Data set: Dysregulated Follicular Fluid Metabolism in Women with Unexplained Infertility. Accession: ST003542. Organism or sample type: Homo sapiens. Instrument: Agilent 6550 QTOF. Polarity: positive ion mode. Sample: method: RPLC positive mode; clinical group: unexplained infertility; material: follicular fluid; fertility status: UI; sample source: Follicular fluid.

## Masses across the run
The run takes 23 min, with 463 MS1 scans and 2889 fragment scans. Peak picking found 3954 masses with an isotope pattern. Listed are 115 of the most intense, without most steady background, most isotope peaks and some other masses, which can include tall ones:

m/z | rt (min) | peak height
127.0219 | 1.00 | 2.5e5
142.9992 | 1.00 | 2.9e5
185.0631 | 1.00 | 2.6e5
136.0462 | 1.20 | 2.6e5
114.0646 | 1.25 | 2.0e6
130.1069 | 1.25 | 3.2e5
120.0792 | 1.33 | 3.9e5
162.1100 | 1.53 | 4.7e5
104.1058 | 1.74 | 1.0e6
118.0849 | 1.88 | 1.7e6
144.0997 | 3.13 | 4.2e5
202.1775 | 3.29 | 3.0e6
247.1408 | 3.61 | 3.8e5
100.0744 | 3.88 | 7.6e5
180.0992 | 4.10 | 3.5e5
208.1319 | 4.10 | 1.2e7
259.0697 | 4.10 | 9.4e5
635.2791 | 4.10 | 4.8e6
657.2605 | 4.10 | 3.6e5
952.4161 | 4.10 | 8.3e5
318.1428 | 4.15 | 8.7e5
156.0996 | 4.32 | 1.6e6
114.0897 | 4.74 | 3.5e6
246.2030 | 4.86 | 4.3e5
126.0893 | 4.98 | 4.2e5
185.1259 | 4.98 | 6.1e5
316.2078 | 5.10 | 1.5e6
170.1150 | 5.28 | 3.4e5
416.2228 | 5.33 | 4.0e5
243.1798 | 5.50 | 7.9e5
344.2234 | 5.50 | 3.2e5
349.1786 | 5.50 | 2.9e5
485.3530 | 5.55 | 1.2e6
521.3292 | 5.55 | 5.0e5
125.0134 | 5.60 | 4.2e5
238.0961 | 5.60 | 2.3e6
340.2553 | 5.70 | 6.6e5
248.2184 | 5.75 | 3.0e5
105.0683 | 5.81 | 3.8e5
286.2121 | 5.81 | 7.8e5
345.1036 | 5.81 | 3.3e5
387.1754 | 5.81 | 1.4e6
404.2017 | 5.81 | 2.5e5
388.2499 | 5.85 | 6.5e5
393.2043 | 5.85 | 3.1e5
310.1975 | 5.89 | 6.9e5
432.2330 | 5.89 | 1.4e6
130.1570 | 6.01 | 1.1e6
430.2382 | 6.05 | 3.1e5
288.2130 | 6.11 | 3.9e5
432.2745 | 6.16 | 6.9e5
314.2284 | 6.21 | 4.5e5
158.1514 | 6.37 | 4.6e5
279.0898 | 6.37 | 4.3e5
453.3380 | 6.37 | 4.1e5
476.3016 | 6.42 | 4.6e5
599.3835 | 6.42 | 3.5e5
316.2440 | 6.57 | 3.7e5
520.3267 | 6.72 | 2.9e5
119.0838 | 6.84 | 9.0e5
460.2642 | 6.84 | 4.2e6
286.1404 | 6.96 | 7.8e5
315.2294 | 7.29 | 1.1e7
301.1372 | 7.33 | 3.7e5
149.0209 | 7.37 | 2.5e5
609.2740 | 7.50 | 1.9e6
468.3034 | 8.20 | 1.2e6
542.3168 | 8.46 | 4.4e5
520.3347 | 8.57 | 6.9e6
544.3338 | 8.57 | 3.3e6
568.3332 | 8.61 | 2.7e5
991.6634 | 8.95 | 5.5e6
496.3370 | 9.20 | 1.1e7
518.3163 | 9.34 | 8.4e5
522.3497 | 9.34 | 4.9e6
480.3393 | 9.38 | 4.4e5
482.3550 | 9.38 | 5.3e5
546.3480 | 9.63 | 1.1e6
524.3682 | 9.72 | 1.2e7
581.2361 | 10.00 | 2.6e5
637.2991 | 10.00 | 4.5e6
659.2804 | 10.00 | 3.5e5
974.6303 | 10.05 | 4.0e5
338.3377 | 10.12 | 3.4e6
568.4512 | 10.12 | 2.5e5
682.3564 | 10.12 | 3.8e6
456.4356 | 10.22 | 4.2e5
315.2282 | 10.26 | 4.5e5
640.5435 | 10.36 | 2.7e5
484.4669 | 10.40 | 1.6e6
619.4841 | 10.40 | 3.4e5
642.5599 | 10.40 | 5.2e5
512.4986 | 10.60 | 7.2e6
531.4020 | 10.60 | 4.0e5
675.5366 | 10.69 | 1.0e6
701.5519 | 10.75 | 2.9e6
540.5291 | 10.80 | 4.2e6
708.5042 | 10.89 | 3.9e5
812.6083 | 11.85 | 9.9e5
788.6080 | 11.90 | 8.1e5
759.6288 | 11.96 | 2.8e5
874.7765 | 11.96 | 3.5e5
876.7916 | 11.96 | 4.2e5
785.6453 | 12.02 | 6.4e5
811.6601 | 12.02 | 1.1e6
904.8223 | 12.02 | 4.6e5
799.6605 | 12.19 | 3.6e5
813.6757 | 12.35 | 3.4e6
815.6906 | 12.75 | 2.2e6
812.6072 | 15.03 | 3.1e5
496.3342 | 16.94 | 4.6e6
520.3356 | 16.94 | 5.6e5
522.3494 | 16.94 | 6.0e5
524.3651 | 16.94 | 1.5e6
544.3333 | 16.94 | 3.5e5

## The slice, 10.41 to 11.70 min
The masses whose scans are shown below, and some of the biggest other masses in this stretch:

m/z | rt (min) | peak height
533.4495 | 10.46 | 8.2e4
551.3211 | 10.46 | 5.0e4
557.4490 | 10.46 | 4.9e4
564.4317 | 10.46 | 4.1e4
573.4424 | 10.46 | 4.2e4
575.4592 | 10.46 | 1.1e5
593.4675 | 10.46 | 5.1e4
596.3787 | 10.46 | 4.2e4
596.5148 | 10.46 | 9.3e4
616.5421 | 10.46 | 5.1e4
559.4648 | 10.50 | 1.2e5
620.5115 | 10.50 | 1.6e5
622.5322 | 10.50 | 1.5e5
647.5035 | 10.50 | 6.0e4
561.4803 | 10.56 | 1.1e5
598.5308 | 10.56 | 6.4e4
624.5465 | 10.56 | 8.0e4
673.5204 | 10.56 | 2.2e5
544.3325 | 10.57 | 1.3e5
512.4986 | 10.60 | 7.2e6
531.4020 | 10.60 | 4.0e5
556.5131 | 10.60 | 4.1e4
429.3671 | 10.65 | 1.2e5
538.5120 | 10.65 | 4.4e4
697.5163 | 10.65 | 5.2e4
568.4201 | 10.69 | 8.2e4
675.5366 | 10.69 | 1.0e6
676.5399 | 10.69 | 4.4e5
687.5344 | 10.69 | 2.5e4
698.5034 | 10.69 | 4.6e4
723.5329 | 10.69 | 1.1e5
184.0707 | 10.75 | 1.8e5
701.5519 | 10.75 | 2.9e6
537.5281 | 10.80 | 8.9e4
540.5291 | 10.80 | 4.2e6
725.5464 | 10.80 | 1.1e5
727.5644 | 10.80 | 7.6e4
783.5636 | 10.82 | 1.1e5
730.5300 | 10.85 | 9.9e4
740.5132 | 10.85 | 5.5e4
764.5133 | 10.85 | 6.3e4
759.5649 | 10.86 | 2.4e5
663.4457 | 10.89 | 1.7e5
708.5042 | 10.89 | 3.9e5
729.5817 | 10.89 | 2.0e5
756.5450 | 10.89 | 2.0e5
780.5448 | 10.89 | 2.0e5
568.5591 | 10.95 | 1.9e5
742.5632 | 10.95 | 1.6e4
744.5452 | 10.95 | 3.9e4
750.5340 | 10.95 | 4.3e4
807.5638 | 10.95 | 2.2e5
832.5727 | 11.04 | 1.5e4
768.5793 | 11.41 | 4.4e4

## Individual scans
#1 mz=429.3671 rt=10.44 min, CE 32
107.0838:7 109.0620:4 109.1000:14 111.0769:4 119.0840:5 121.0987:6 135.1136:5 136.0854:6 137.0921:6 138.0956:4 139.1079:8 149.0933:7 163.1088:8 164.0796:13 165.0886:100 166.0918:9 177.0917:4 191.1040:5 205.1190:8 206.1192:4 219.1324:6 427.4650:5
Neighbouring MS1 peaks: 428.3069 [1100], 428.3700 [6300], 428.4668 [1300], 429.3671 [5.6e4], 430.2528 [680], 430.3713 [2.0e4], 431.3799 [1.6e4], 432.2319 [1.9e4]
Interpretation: Ion formula probably C29H49O2+. This scan alone may not settle the call. Much of the strong signal is not assigned to this ion.

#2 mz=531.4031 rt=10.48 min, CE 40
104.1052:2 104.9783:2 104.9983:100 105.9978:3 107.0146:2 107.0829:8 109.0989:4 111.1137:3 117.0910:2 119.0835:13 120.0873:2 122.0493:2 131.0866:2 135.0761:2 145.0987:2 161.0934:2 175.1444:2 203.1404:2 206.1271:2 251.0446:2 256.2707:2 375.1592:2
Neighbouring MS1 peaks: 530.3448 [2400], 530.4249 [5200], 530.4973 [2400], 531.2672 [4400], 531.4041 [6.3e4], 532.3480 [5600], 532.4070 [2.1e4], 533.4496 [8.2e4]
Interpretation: Ion formula probably C30H59O5S+. This scan alone may not settle the call.

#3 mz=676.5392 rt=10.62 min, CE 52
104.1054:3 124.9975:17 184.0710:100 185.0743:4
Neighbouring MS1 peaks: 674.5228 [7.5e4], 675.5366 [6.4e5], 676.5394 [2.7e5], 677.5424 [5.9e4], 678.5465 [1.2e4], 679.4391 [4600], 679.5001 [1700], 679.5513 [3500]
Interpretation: Likely the lipid SM 32:1;O2 (C37H75N2O6P, [M+H]+). The selected precursor is its M+1 isotope peak. Confidence 0.89.

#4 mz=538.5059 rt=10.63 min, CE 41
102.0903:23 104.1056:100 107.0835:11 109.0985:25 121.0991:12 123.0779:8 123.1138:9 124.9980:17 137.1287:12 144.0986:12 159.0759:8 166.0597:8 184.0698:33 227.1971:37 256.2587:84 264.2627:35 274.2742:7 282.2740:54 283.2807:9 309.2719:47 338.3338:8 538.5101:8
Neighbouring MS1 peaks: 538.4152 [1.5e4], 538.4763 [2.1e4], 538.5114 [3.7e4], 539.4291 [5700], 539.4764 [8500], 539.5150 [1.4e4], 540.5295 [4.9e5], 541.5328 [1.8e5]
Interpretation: Small ions: 104.1056 C5H14NO+. Commonly read as 104.1056 (choline), though other structures fit. Formula: undetermined. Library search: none.

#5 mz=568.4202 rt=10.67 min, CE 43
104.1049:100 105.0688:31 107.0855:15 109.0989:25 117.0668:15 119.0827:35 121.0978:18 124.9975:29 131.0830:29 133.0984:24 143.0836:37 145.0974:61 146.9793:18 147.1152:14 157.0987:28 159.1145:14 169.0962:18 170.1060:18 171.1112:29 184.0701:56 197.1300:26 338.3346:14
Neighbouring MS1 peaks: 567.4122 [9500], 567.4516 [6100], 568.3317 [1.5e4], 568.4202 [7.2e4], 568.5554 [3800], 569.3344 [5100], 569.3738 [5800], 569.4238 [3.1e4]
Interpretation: Small ions: 147.1152 C11H15+, 143.0836 C11H11+, 107.0855 C8H11+, 105.0688 C8H9+. Formula: undetermined. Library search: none.

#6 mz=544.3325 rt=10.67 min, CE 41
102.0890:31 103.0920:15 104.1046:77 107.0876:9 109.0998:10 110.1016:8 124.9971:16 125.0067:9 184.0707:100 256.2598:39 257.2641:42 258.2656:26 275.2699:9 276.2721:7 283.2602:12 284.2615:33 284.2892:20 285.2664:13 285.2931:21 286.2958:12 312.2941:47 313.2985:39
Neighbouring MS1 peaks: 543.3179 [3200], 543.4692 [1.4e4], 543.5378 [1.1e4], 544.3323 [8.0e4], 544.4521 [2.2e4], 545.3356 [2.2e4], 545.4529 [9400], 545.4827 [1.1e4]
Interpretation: Ion formula probably C28H51NO7P+. This scan alone may not settle the call.

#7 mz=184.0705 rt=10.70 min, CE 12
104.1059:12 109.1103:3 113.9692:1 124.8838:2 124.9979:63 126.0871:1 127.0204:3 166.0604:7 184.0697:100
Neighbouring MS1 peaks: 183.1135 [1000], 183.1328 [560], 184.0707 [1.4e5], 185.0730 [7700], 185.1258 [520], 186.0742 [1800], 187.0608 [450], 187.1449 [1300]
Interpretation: Neutral losses: H2O to 166.0604, C3H9N to 124.9979. Candidate ion formulas, none certain: C7H10N3O3+ 0.87. The first would be C7H9N3O3 as [M+H]+. If C7H10N3O3+: assigned ions: 166.0604 C7H8N3O2+, 124.9979 C4HN2O3+. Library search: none.

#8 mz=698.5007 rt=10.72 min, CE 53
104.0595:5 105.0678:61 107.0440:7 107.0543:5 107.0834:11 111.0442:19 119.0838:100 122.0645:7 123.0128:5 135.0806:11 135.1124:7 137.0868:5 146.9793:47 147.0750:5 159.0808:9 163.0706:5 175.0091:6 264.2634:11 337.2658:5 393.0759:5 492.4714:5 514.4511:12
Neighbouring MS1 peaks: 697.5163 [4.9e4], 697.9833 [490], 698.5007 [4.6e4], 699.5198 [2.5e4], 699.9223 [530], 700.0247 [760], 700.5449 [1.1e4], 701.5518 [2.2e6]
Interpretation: Small ions: 147.0750 C5H11N2O3+, 119.0838 C9H11+. Formula: undetermined. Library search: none.

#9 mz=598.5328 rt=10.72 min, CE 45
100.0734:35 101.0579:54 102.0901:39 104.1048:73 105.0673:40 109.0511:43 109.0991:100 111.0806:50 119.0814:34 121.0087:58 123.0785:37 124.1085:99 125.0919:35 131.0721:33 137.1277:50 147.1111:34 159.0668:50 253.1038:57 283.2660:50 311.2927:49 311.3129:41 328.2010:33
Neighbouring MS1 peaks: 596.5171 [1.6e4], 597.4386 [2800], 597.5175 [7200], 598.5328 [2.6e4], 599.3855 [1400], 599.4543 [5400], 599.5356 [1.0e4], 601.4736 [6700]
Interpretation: Small ions: 147.1111 C6H15N2O2+. Formula: undetermined. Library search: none.

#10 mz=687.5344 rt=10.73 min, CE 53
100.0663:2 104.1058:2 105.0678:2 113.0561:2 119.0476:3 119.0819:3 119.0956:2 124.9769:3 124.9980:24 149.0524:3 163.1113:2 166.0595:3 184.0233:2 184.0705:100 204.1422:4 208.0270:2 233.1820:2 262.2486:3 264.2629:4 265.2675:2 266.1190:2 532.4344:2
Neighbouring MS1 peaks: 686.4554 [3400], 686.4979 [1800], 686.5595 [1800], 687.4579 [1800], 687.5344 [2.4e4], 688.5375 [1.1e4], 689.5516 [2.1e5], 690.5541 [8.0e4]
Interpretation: Ion formula C38H76N2O6P+; adduct and structure open.

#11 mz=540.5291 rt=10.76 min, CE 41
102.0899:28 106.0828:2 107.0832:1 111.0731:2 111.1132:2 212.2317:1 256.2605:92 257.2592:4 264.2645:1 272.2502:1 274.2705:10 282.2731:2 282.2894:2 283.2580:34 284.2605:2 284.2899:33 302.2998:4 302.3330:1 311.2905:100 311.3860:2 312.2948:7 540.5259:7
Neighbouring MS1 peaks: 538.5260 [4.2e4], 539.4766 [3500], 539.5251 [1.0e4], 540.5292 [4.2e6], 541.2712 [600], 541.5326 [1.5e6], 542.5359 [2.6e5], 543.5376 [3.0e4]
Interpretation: Ion formula C34H70NO3+; adduct and structure open. This scan alone may not settle the call. Confidence 0.96.
Assigned peaks: m/z 540.5259 precursor | m/z 311.2905 C20H39O2+ | m/z 274.2705 C16H36NO2+ | m/z 256.2605 C16H34NO+ | m/z 102.0899 C5H12NO+

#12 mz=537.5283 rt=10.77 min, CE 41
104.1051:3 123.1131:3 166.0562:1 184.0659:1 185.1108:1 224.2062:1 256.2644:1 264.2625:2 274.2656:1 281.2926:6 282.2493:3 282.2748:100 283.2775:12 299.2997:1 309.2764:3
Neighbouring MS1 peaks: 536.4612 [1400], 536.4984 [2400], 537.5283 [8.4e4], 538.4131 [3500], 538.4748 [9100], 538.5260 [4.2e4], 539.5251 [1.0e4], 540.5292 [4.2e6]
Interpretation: Ion formula probably C34H69N2O2+. This scan alone may not settle the call. Much of the strong signal is not assigned to this ion.

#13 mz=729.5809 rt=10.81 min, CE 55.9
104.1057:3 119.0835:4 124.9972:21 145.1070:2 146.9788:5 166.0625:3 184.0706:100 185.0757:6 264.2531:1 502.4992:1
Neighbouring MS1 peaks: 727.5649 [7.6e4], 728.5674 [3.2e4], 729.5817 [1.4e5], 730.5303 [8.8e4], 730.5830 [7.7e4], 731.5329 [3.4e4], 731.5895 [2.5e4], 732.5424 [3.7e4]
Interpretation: Ion formula C41H82N2O6P+; adduct and structure open.

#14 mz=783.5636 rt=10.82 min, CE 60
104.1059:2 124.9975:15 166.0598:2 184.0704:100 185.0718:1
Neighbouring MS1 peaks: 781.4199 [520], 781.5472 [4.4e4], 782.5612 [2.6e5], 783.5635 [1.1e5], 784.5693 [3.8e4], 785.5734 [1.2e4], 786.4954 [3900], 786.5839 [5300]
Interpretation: Ion formula probably C43H80N2O8P+. This ion alone may not settle the call. Confidence 0.57.
Assigned peaks: m/z 124.9975 C4HN2O3+

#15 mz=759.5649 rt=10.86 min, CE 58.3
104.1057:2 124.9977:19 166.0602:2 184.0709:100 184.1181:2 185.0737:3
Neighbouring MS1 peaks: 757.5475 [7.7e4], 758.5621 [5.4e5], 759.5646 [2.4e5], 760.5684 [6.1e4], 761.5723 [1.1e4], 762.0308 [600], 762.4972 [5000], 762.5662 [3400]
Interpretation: Likely the lipid PC 34:2 (C42H80NO8P, [M+H]+). The selected precursor is its M+1 isotope peak. Confidence 0.77.

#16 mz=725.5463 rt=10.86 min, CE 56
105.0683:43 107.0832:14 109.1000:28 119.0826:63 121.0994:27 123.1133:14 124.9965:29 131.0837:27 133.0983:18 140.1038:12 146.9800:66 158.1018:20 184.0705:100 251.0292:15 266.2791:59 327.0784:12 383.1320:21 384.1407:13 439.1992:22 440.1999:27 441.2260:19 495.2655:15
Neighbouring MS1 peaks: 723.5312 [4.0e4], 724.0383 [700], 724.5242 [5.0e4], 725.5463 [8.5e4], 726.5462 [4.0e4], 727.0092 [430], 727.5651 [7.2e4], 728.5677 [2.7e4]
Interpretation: Small ions: 131.0837 C10H11+, 121.0994 C9H13+, 109.1000 C8H13+, 105.0683 C8H9+. Formula: undetermined. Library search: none.

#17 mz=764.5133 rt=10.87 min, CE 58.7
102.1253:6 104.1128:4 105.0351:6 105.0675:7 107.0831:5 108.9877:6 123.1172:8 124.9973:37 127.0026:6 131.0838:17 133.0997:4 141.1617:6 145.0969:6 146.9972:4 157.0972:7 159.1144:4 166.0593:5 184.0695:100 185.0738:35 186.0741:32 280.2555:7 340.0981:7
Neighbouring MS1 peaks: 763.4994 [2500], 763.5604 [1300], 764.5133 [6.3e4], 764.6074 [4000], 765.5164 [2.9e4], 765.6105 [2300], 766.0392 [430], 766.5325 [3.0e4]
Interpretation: Ion formula C43H75NO8P+; adduct and structure open. This scan alone may not settle the call.

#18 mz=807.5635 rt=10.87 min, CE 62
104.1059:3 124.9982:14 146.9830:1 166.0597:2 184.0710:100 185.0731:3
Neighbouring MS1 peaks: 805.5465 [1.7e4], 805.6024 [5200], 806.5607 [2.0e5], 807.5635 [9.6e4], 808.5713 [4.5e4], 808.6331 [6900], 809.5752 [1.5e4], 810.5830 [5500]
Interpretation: Likely the lipid PC 38:6 (C46H80NO8P, [M+H]+). The selected precursor is its M+1 isotope peak. Confidence 0.88.

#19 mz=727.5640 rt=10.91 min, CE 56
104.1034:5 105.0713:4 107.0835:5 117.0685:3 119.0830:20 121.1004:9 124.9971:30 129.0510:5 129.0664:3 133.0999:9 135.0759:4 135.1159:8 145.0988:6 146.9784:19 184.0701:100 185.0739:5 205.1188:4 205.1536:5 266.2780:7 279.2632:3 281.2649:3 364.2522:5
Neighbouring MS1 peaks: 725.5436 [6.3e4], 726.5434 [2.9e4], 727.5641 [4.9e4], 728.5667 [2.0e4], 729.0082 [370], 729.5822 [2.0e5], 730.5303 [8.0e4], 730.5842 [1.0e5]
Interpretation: Small ions: 135.1159 C10H15+, 133.0999 C10H13+, 121.1004 C9H13+. Formula: undetermined. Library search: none.

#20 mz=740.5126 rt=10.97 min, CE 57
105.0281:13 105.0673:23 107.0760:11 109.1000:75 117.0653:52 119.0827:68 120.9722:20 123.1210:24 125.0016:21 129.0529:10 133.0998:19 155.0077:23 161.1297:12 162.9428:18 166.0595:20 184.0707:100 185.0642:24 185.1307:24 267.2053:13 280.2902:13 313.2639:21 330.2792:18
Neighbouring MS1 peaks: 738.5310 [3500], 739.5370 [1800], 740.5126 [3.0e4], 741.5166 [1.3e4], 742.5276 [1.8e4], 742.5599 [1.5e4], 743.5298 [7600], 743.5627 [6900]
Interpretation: Ion formula C41H75NO8P+; adduct and structure open. This scan alone may not settle the call.

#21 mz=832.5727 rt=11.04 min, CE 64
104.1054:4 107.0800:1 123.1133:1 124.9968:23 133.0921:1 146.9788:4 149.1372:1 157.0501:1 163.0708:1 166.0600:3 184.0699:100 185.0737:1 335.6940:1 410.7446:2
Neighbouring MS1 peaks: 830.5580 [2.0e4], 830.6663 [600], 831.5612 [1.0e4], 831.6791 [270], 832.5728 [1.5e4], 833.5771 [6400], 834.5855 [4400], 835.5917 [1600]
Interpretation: Ion formula probably C46H84NNaO8P+. This ion alone may not settle the call. Confidence 0.84.
Assigned peaks: m/z 104.1054 C5H14NO+

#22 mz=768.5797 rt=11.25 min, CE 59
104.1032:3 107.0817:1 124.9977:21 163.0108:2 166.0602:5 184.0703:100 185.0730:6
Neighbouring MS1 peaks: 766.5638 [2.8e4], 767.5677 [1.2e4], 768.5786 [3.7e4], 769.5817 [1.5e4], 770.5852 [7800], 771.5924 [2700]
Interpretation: Ion formula probably C44H81NO7P+. The selected precursor is its M+2 isotope peak.

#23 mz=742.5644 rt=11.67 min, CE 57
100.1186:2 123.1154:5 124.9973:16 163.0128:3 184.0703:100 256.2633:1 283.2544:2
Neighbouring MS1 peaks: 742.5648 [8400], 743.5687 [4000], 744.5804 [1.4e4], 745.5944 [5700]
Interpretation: Ion formula probably C42H81NO7P+. This scan alone may not settle the call.

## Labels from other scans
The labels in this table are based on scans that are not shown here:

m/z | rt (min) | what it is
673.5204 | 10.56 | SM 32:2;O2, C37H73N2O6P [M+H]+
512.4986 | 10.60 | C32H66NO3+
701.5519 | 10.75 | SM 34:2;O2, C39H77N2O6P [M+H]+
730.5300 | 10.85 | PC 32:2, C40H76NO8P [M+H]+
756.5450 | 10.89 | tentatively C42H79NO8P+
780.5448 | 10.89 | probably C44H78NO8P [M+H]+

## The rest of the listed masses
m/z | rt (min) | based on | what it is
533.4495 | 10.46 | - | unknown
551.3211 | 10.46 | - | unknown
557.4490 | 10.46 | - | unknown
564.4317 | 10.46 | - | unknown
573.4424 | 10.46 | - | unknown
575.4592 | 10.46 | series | probably an ethoxylated polymer, one of a series with steps of C2H4O
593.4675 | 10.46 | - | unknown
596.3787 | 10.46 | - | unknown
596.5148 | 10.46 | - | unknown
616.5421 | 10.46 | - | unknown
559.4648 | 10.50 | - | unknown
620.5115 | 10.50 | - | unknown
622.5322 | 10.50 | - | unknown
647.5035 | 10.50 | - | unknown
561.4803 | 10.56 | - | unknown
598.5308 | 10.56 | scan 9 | unknown
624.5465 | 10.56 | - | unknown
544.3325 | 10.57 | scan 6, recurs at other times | tentatively C28H51NO7P+ (perhaps background, or a peak's tail)
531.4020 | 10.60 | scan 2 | tentatively C30H59O5S+
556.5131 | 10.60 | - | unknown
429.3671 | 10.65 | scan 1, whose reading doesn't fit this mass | unknown
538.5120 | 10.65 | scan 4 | unknown
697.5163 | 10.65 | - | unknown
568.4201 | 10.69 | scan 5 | unknown
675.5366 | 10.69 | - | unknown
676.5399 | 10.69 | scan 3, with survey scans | probably an isotope peak of 675.5366
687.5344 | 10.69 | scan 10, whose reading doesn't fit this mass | unknown
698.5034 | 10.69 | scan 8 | unknown
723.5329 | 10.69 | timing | probably [M+Na]+ of the molecule that gives 701.5519 (SM 34:2;O2)
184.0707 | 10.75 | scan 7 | unknown
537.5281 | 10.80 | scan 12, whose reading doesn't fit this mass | unknown
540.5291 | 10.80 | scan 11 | probably C34H70NO3+
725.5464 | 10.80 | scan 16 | unknown
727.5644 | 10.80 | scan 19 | unknown
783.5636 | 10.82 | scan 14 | tentatively C43H80N2O8P+
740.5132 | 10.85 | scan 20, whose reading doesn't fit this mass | unknown
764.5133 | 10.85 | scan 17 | probably C43H75NO8P+
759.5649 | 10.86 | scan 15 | perhaps an isotope peak of C42H81NO8P+
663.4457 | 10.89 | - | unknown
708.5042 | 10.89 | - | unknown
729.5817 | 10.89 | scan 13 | probably C41H82N2O6P+
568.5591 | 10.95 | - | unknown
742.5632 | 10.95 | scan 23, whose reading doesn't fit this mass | unknown
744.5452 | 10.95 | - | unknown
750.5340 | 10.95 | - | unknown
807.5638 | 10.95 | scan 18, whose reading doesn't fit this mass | unknown
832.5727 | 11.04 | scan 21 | tentatively C46H84NNaO8P+
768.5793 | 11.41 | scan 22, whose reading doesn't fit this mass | unknown

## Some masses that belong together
- At 10.75 min, 2 masses probably come from one molecule, SM 34:2;O2 (C39H77N2O6P): 701.5519 [M+H]+ and 723.5329 [M+Na]+.